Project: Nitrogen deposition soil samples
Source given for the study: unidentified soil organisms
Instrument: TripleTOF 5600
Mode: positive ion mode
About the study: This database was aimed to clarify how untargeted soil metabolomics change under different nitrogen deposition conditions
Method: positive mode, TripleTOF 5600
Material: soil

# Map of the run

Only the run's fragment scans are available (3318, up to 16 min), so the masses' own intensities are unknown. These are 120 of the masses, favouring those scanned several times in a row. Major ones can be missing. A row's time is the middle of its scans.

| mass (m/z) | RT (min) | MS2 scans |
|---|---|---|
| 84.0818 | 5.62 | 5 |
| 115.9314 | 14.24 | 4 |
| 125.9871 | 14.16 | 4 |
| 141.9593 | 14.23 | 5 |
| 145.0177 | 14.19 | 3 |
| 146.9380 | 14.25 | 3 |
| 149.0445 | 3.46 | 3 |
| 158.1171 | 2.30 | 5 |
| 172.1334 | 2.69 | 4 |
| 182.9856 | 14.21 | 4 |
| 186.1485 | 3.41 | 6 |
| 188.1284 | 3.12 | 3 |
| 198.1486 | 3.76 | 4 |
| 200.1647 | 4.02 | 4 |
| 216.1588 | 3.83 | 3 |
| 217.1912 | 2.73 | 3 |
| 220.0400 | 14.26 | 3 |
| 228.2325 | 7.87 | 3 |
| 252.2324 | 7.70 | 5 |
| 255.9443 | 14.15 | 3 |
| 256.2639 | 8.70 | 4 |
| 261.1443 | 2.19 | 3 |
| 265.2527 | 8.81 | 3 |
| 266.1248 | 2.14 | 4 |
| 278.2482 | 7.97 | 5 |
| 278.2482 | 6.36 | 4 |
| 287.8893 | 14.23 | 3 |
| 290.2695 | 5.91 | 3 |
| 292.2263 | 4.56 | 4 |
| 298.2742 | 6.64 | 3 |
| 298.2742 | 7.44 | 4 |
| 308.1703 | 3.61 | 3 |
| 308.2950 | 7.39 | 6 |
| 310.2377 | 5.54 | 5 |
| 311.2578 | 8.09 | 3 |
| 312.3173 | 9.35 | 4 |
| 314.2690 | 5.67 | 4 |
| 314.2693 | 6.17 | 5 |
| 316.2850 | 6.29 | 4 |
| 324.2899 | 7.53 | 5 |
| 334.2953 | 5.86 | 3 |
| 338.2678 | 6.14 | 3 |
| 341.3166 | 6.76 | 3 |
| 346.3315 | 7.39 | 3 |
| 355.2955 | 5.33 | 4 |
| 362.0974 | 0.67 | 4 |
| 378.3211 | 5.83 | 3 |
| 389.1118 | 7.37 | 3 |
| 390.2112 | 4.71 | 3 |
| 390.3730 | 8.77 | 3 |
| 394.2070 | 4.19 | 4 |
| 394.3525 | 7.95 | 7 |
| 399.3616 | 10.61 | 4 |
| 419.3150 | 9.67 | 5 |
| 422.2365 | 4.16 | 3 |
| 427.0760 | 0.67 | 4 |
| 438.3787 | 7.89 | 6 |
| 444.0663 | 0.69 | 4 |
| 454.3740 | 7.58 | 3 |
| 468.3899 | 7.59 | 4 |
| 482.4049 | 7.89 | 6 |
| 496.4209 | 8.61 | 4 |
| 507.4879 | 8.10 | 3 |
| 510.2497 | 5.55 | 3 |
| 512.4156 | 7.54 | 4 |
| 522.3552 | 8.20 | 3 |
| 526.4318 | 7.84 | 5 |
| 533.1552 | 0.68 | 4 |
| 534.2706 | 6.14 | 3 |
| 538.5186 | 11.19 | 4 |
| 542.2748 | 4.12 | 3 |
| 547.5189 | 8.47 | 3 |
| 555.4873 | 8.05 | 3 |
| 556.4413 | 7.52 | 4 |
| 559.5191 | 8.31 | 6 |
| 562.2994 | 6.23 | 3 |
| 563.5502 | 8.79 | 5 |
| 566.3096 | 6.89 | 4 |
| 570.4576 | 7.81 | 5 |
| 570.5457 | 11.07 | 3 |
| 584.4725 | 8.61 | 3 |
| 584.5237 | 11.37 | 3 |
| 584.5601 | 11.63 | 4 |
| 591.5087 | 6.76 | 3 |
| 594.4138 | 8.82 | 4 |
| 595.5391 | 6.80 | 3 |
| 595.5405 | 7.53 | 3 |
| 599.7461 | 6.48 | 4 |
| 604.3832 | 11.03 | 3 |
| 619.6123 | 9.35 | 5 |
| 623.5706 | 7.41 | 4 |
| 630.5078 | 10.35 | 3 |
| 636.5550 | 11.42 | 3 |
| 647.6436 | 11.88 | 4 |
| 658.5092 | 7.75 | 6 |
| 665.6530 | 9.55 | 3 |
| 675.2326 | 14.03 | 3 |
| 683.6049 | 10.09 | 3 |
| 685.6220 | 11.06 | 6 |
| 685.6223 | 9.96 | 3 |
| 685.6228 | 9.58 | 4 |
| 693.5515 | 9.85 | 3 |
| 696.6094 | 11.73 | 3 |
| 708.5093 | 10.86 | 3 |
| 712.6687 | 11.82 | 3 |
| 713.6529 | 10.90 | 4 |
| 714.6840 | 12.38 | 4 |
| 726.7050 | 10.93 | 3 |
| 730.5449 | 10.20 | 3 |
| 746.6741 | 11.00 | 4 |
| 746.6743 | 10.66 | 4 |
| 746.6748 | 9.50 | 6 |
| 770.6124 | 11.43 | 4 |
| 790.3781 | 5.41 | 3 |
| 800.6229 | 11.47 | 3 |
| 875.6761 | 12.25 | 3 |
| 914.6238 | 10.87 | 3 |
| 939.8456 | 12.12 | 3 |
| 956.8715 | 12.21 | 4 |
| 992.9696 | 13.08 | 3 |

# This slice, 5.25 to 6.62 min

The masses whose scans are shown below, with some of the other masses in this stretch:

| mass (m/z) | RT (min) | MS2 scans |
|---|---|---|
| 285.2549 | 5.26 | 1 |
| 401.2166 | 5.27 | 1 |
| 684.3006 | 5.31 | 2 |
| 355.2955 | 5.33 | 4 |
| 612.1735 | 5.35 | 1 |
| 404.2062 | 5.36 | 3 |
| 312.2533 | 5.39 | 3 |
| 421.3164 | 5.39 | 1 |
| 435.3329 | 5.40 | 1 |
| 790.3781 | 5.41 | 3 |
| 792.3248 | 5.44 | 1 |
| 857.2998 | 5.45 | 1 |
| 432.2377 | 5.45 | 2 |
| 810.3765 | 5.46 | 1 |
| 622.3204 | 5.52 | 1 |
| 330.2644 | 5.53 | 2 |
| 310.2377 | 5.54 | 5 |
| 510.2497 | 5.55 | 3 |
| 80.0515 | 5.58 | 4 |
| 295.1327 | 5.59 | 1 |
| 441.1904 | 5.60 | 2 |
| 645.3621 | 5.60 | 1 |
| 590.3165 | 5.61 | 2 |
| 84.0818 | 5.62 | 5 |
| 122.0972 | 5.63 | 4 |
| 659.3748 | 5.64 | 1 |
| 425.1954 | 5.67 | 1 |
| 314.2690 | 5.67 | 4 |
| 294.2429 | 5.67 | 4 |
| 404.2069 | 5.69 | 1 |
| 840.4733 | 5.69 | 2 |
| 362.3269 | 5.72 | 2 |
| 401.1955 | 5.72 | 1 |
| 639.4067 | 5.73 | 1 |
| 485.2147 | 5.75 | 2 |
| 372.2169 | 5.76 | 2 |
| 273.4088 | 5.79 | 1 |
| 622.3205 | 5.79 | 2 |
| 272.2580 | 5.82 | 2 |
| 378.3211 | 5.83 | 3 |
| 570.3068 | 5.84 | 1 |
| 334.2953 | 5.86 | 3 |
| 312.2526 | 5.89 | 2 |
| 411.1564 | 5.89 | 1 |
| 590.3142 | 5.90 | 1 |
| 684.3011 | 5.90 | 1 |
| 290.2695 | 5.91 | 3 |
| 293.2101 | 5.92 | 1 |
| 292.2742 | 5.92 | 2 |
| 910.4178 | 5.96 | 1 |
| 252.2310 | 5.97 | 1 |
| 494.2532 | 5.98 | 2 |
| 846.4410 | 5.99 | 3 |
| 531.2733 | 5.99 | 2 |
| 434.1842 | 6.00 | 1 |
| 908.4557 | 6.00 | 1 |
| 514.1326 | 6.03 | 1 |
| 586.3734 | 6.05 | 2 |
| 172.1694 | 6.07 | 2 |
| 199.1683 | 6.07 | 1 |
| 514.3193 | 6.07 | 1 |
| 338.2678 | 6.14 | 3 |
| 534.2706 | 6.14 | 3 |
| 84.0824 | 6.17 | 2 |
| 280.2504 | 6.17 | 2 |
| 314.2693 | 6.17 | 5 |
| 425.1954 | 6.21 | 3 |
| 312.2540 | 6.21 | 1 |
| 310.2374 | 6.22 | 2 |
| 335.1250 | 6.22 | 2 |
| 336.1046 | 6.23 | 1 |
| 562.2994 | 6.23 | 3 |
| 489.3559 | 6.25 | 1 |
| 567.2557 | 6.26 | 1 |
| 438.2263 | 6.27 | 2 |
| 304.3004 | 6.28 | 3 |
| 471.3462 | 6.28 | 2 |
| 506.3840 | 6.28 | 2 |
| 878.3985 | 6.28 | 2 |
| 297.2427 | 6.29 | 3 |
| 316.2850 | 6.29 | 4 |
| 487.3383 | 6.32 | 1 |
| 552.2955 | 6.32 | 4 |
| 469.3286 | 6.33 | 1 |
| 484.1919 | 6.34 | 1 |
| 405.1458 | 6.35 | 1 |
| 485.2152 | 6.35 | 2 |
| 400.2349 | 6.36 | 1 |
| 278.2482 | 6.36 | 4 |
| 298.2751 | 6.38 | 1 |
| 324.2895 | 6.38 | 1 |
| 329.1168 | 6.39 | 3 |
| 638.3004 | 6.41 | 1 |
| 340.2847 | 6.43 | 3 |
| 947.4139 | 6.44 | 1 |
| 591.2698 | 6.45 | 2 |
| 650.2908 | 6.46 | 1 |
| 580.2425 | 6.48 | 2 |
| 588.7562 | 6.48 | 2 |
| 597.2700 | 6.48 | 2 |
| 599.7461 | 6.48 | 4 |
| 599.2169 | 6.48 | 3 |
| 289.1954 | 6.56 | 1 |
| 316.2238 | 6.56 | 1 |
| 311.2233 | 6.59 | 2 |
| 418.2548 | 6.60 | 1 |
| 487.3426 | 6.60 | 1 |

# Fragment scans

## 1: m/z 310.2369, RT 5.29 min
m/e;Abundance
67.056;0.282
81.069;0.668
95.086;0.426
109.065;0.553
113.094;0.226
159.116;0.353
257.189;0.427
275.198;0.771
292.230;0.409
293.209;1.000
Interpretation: Ion formula C18H32NO3+; adduct and structure open. Confidence 0.99.
Peak formulas, by exact mass:
  293.209 C18H29O3+
  292.230 C18H30NO2+
  257.189 C18H25O+
  159.116 C12H15+
  109.065 C7H9O+
  95.086 C7H11+
  81.069 C6H9+
  67.056 C5H7+

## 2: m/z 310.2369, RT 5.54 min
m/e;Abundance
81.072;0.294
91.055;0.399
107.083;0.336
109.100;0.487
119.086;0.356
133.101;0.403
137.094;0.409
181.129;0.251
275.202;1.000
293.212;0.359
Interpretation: Ion formula C18H32NO3+; adduct and structure open. Confidence 0.95.
Peak formulas, by exact mass:
  293.212 C18H29O3+
  275.202 C18H27O2+
  133.101 C10H13+
  119.086 C9H11+
  109.100 C8H13+
  91.055 C7H7+

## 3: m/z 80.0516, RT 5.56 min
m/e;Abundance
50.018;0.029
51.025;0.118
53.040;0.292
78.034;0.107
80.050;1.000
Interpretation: Ion formula C5H6N+; adduct and structure open. Confidence 0.91.
Peak formulas, by exact mass:
  80.050 precursor
  53.040 C4H5+

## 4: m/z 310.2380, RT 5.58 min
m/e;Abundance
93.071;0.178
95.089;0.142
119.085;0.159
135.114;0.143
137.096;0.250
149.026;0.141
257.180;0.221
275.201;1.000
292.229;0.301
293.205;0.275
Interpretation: Ion formula C18H32NO3+; adduct and structure open. Confidence 0.93.
Peak formulas, by exact mass:
  292.229 C18H30NO2+
  275.201 C18H27O2+
  137.096 C9H13O+
  119.085 C9H11+
  93.071 C7H9+

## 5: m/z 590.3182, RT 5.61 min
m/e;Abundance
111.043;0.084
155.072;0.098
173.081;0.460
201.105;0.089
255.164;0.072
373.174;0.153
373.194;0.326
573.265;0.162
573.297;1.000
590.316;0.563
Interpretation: Ion formula C28H48NO12+; adduct and structure open. Confidence 0.97.
Peak formulas, by exact mass:
  590.316 precursor
  573.297 C28H45O12+
  173.081 C8H13O4+
  155.072 C8H11O3+
  111.043 C6H7O2+

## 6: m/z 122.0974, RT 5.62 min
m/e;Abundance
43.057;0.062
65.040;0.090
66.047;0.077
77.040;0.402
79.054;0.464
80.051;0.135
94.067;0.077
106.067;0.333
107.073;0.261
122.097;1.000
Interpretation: Likely formula C8H11N ([M+H]+, ion C8H12N+). Confidence 0.99. Likely class: Pyridines and derivatives.
Peak formulas, by exact mass:
  122.097 precursor
  79.054 C6H7+
  77.040 C6H5+
  65.040 C5H5+
Structure candidates for C8H11N [M+H]+, most likely first:
  2,4,6-Trimethylpyridine, Cc1cc(C)nc(C)c1 0.28
  2,3,6-trimethylpyridine, Cc1ccc(C)c(C)n1 0.06
  2,3,5-Trimethylpyridine, Cc1cnc(C)c(C)c1 0.04
  none of these 0.62

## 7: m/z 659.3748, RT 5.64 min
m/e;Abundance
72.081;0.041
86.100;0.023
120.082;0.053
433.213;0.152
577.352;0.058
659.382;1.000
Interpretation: Small ions: 120.082 C8H10N+, 72.081 C4H10N+. Possible markers: 120.082 (phenylalanine immonium).

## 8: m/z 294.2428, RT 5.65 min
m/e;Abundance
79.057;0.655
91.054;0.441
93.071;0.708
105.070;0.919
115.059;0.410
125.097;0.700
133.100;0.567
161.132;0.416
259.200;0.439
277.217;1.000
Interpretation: Ion formula C18H32NO2+; adduct and structure open. Confidence 0.94.
Peak formulas, by exact mass:
  277.217 C18H29O2+
  161.132 C12H17+
  133.100 C10H13+
  125.097 C8H13O+
  105.070 C8H9+
  93.071 C7H9+
  91.054 C7H7+

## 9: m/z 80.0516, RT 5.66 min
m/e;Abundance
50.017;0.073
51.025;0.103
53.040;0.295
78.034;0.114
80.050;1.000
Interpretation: Ion formula C5H6N+; adduct and structure open. Confidence 0.91.
Peak formulas, by exact mass:
  80.050 precursor
  53.040 C4H5+

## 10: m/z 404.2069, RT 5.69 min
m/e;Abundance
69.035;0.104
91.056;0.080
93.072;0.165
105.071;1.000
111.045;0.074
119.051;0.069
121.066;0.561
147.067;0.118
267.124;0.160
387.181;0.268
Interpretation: Ion formula C22H30NO6+; adduct and structure open. Confidence 1.00.
Peak formulas, by exact mass:
  387.181 C22H27O6+
  267.124 C14H19O5+
  121.066 C8H9O+
  111.045 C6H7O2+
  105.071 C8H9+
  93.072 C7H9+
  91.056 C7H7+

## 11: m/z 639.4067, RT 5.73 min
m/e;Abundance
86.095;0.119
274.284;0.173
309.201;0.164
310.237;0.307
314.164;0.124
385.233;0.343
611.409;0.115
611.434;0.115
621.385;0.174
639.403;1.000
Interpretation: Losses from the precursor: CO to 611.409. Small ions: 86.095 C5H12N+. Possible markers: 86.095 (leucine or isoleucine immonium).

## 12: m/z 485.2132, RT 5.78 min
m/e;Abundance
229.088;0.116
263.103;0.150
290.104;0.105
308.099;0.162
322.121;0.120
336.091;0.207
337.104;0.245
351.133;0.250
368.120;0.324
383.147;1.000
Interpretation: Ion formula probably C27H33O8+. This scan alone may not settle the call.

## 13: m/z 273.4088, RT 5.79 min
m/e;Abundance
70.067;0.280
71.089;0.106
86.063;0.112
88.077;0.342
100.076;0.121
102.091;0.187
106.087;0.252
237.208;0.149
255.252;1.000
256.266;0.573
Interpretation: Unassigned.

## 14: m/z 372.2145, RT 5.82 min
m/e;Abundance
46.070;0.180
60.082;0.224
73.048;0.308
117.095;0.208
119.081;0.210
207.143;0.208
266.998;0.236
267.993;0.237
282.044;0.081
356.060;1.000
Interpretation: Ion formula probably C22H30NO4+. This ion alone may not settle the call. Much of the strong signal is not assigned to this ion.

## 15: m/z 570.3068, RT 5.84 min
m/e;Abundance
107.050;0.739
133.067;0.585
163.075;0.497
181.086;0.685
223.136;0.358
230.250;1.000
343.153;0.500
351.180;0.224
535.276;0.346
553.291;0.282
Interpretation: Not annotated.

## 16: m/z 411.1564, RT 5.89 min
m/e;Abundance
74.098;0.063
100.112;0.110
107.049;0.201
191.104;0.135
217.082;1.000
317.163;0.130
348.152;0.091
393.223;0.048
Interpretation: Ion formula probably C22H28KO5+. This ion alone may not settle the call. Confidence 0.52.
Peak formulas, by exact mass:
  217.082 C8H18KO4+
  107.049 C7H7O+

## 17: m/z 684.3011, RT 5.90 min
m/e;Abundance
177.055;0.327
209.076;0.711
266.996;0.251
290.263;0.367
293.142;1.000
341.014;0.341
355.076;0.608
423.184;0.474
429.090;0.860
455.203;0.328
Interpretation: Not annotated.

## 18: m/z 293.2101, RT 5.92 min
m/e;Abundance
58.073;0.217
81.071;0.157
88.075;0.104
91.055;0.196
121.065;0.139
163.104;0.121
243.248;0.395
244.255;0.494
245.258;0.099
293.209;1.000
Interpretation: Small ions: 91.055 C7H7+, 88.075 C4H10NO+, 81.071 C6H9+. Possible markers: 91.055 (benzyl or tropylium).

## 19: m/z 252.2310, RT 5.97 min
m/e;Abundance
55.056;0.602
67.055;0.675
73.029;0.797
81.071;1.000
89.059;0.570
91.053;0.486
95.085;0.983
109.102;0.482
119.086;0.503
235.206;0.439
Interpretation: A weak lead: FA 16:2 amide, C16H29NO, [M+H]+. Confidence 0.51.
Peak formulas, by exact mass:
  235.206 C16H27O+
  119.086 C9H11+
  109.102 C8H13+
  95.085 C7H11+
  91.053 C7H7+
  81.071 C6H9+
  67.055 C5H7+

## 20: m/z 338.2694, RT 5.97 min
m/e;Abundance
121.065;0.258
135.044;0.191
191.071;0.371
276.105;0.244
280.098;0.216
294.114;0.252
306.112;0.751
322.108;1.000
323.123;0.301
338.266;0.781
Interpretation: Ion formula probably C20H36NO3+. This scan alone may not settle the call.

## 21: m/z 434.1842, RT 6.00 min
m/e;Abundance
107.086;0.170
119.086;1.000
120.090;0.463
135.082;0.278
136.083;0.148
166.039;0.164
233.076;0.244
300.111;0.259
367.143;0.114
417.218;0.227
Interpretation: Small ions: 119.086 C9H11+, 107.086 C8H11+.

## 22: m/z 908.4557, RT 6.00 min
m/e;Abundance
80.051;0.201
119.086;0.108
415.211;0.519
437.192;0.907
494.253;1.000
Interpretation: Small ions: 119.086 C9H11+, 80.051 C5H6N+.

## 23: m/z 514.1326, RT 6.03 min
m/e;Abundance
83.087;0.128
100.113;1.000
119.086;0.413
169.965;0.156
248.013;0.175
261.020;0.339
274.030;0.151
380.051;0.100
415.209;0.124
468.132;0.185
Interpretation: Small ions: 119.086 C9H11+, 100.113 C6H14N+, 83.087 C6H11+. Candidate ion formulas, none certain: C17H28N3O13S+, score 0.10.

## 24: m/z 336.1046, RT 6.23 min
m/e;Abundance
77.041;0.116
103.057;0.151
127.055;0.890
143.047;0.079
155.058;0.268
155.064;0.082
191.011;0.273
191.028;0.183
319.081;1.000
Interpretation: Small ions: 127.055 C10H7+. Candidate ion formulas, none certain: C12H22N3O4S2+, score 0.44.

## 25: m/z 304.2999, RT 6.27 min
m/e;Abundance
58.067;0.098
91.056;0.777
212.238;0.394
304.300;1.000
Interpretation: [M]+ of C21H38N: Benzododecinium, CCCCCCCCCCCC[N+](C)(C)Cc1ccccc1, or an isomer much like it. Confidence 0.96. Likely class: Benzene and substituted derivatives.
Peak formulas, by exact mass:
  304.300 precursor
  212.238 C14H30N+
  91.056 C7H7+
Structure candidates for C21H38N [M]+, most likely first:
  Benzododecinium, CCCCCCCCCCCC[N+](C)(C)Cc1ccccc1 0.48
  none of these 0.52

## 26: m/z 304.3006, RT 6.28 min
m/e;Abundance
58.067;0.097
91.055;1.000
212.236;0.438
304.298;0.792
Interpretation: [M]+ of C21H38N: Benzododecinium, CCCCCCCCCCCC[N+](C)(C)Cc1ccccc1, or an isomer much like it. Confidence 0.96.
Peak formulas, by exact mass:
  304.298 precursor
  212.236 C14H30N+
  91.055 C7H7+
  58.067 C3H8N+
Structure candidates for C21H38N [M]+, most likely first:
  Benzododecinium, CCCCCCCCCCCC[N+](C)(C)Cc1ccccc1 0.48
  none of these 0.52

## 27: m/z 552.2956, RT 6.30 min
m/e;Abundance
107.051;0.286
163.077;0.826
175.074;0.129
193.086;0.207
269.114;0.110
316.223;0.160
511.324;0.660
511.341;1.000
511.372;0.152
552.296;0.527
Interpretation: Ion formula probably C32H42NO7+. This scan alone may not settle the call. Much of the strong signal is not assigned to this ion.

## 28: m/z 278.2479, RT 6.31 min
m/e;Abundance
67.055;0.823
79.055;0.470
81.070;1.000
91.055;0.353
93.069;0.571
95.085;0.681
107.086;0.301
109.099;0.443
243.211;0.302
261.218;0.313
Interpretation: Ion formula C18H32NO+; adduct and structure open. Confidence 0.98.
Peak formulas, by exact mass:
  243.211 C18H27+
  107.086 C8H11+
  95.085 C7H11+
  93.069 C7H9+
  91.055 C7H7+
  81.070 C6H9+
  79.055 C6H7+
  67.055 C5H7+

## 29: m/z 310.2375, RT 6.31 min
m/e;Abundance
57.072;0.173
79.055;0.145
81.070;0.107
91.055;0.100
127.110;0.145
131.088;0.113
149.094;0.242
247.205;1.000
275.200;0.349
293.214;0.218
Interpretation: Ion formula C18H32NO3+; adduct and structure open. Confidence 1.00.
Peak formulas, by exact mass:
  293.214 C18H29O3+
  275.200 C18H27O2+
  247.205 C17H27O+
  91.055 C7H7+
  81.070 C6H9+
  79.055 C6H7+

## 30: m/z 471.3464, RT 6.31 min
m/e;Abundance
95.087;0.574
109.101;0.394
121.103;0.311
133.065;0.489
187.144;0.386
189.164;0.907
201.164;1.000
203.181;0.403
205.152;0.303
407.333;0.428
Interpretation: Ion formula C30H47O4+; adduct and structure open. Confidence 0.99. Likely class: Prenol lipids. Possibly formed in the source.
Peak formulas, by exact mass:
  407.333 C29H43O+
  203.181 C15H23+
  201.164 C15H21+
  189.164 C14H21+
  133.065 C9H9O+
  109.101 C8H13+
  95.087 C7H11+

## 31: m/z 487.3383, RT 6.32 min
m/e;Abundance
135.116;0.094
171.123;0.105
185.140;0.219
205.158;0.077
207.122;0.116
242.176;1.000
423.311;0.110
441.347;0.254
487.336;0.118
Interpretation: Ion formula probably C30H47O5+. This scan alone may not settle the call.

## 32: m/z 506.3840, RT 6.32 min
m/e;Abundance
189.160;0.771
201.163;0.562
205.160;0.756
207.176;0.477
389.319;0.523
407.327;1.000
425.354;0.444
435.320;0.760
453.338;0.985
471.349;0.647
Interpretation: Ion formula C30H52NO5+; adduct and structure open. Confidence 1.00.
Peak formulas, by exact mass:
  471.349 C30H47O4+
  453.338 C30H45O3+
  389.319 C29H41+
  207.176 C14H23O+
  205.160 C14H21O+
  201.163 C15H21+

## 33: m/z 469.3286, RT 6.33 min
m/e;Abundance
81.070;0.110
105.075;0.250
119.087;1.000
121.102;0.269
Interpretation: Ion formula probably C28H46NaO4+. Confidence 0.52.
Peak formulas, by exact mass:
  121.102 C9H13+
  119.087 C9H11+
  81.070 C6H9+

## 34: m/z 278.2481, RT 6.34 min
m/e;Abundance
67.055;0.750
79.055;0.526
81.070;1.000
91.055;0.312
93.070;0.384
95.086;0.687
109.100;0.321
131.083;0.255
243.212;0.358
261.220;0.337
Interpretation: Ion formula C18H32NO+; adduct and structure open. Confidence 0.98. Likely class: Fatty Acyls.
Peak formulas, by exact mass:
  261.220 C18H29O+
  243.212 C18H27+
  109.100 C8H13+
  95.086 C7H11+
  93.070 C7H9+
  91.055 C7H7+
  81.070 C6H9+
  79.055 C6H7+
  67.055 C5H7+

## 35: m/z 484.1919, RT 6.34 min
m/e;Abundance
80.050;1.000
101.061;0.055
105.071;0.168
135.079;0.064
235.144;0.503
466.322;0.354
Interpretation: Small ions: 105.071 C8H9+, 101.061 C5H9O2+, 80.050 C5H6N+.

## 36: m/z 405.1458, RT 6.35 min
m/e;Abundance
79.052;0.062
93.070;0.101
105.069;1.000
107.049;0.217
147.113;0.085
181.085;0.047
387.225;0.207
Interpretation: Candidate ion formulas, none certain: C23H21N2O5+, score 0.17; C21H22N2NaO5+, score 0.12.

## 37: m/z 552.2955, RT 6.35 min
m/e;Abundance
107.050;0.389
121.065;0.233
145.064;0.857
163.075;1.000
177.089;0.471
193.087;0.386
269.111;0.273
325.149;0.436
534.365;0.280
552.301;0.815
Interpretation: Ion formula probably C32H42NO7+. Confidence 0.70.
Peak formulas, by exact mass:
  552.301 precursor
  193.087 C11H13O3+
  163.075 C10H11O2+
  145.064 C10H9O+
  121.065 C8H9O+
  107.050 C7H7O+

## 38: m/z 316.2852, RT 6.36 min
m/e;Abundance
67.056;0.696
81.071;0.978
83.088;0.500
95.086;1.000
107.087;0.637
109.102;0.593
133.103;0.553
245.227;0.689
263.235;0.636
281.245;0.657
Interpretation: Likely formula C18H34O3 ([M+NH4]+, ion C18H38NO3+). Confidence 0.79.
Peak formulas, by exact mass:
  263.235 C18H31O+
  245.227 C18H29+
  133.103 C10H13+
  109.102 C8H13+
  107.087 C8H11+
  95.086 C7H11+
  81.071 C6H9+

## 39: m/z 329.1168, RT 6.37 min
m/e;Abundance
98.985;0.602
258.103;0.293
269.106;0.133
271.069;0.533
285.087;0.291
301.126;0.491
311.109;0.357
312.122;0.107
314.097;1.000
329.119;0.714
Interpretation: Ion formula probably C22H17O3+. This scan alone may not settle the call.

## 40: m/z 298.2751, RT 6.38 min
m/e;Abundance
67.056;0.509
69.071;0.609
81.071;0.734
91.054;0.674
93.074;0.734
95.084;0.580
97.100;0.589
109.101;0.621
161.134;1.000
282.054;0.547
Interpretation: Ion formula C18H36NO2+; adduct and structure open. Confidence 1.00.
Peak formulas, by exact mass:
  161.134 C12H17+
  109.101 C8H13+
  97.100 C7H13+
  95.084 C7H11+
  91.054 C7H7+
  81.071 C6H9+
  69.071 C5H9+

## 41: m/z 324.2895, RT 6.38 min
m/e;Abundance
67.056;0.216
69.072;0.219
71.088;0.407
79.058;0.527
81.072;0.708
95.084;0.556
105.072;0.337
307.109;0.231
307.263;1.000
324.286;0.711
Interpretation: Losses from the precursor: NH3 to 307.263.

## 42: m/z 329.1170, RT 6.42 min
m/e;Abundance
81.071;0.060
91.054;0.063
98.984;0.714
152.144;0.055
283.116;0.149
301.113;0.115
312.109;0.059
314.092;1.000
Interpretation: Likely formula C22H16O3 ([M+H]+, ion C22H17O3+). This scan alone may not settle the call. Confidence 0.74.
Peak formulas, by exact mass:
  91.054 C7H7+
  81.071 C6H9+

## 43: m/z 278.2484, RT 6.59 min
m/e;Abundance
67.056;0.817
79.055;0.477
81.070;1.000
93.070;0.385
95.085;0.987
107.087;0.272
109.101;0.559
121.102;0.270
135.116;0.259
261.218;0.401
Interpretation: Ion formula C18H32NO+; adduct and structure open. Confidence 0.98. Likely class: Fatty Acyls.
Peak formulas, by exact mass:
  135.116 C10H15+
  121.102 C9H13+
  109.101 C8H13+
  107.087 C8H11+
  95.085 C7H11+
  93.070 C7H9+
  81.070 C6H9+
  79.055 C6H7+
  67.056 C5H7+

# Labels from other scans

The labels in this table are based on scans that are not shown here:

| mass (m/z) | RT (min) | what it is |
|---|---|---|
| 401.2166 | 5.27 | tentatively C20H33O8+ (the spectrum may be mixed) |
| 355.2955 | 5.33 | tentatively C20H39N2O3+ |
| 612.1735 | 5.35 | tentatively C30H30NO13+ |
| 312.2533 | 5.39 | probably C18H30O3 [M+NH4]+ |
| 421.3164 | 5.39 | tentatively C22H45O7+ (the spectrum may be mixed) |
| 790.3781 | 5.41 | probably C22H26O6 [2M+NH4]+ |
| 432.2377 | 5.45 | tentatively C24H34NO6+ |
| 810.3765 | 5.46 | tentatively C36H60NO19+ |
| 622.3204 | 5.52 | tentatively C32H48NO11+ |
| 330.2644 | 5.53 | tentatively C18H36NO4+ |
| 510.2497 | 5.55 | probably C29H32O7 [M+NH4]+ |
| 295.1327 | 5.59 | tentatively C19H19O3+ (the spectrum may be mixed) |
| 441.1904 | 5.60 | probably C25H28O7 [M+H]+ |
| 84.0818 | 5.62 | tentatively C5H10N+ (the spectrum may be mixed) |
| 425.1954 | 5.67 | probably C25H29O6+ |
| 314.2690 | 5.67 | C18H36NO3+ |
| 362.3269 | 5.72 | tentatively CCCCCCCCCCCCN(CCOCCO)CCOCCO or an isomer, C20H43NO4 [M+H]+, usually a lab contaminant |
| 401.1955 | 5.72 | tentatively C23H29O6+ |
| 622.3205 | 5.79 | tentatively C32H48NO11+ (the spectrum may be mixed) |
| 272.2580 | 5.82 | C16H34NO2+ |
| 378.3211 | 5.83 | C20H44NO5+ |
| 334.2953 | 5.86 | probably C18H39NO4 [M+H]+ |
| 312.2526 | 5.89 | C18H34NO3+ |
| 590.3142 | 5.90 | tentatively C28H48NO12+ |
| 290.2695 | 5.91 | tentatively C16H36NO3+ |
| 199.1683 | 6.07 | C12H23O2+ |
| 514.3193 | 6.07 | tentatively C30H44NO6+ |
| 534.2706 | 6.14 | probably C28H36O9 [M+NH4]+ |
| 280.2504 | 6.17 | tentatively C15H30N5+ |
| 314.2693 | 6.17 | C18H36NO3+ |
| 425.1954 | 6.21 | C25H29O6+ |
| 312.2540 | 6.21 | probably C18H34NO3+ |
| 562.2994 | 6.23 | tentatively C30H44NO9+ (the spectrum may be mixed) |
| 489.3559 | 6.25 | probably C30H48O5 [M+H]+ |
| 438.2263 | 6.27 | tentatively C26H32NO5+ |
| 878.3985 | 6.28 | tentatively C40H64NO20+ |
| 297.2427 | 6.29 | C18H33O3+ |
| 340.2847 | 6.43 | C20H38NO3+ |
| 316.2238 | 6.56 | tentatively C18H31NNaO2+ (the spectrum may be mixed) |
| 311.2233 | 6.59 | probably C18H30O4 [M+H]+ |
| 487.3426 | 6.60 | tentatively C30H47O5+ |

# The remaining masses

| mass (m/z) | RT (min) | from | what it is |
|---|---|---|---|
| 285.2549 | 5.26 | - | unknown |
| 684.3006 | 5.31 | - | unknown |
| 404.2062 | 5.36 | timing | probably [M+NH4]+ of the molecule that gives 790.3781 (C22H26O6) |
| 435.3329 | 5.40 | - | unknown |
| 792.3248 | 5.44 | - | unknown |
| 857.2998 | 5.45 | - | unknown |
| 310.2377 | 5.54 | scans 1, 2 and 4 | C18H32NO3+ |
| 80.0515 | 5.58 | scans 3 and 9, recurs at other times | C5H6N+ (perhaps background, or a peak's tail) |
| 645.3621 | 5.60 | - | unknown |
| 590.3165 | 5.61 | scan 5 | C28H48NO12+ |
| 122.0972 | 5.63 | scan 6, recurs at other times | probably C8H11N [M+H]+ (perhaps background, or a peak's tail) |
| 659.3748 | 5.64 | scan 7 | unknown |
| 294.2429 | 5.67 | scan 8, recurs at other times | C18H32NO2+ (perhaps background, or a peak's tail) |
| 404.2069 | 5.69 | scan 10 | C22H30NO6+ |
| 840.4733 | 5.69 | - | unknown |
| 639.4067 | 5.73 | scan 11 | unknown |
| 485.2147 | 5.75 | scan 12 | tentatively C27H33O8+ |
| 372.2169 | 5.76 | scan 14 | tentatively C22H30NO4+ (the spectrum may be mixed) |
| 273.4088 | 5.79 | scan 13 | unknown |
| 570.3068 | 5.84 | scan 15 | unknown |
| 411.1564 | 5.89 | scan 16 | tentatively C22H28KO5+ |
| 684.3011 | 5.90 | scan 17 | unknown |
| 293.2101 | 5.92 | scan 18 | unknown |
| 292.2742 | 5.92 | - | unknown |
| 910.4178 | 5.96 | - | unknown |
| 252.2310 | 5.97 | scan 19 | tentatively FA 16:2 amide, C16H29NO [M+H]+ |
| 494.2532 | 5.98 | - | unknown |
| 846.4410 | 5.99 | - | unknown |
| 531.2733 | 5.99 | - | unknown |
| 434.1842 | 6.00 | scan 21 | unknown |
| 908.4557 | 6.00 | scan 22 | unknown |
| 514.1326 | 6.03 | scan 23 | unknown |
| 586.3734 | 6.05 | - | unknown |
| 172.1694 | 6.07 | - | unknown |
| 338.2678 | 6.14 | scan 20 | tentatively C20H36NO3+ |
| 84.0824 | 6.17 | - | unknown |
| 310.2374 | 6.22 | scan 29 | C18H32NO3+ |
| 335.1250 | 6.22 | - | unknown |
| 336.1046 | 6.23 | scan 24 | unknown |
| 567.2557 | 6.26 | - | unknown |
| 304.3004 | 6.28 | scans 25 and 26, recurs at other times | Benzododecinium or an isomer, C21H38N [M]+, usually a lab contaminant (perhaps background, or a peak's tail) |
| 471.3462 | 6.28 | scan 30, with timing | probably [M+H-H2O]+ of the molecule that gives 489.3559 (C30H48O5) |
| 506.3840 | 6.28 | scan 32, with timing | probably [M+NH4]+ of the molecule that gives 489.3559 (C30H48O5) |
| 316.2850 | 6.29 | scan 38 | probably C18H34O3 [M+NH4]+ |
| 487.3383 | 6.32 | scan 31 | tentatively C30H47O5+ |
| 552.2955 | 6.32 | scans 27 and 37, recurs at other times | tentatively C32H42NO7+ (the spectrum may be mixed) (perhaps background, or a peak's tail) |
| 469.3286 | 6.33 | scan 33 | tentatively C28H46NaO4+ |
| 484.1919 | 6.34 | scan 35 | unknown |
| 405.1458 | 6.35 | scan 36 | unknown |
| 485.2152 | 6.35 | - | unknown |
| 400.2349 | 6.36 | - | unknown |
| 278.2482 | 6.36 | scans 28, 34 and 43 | C18H32NO+ |
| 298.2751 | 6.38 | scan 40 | C18H36NO2+ |
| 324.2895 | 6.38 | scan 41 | unknown |
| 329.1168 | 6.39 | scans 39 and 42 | probably C22H16O3 [M+H]+ |
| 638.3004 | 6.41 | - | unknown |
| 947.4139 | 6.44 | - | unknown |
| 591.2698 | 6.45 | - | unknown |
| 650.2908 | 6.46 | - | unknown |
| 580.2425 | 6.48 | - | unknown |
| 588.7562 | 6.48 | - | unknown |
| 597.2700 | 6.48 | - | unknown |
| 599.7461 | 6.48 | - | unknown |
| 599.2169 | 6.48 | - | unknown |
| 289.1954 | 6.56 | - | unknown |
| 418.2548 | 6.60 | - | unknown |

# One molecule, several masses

- At 5.41 min, 2 masses probably come from one molecule, C22H26O6: 790.3781 [2M+NH4]+ and 404.2062 [M+NH4]+.
- At 6.25 min, 3 masses probably come from one molecule, C30H48O5: 489.3559 [M+H]+, 506.3840 [M+NH4]+ and 471.3462 [M+H-H2O]+.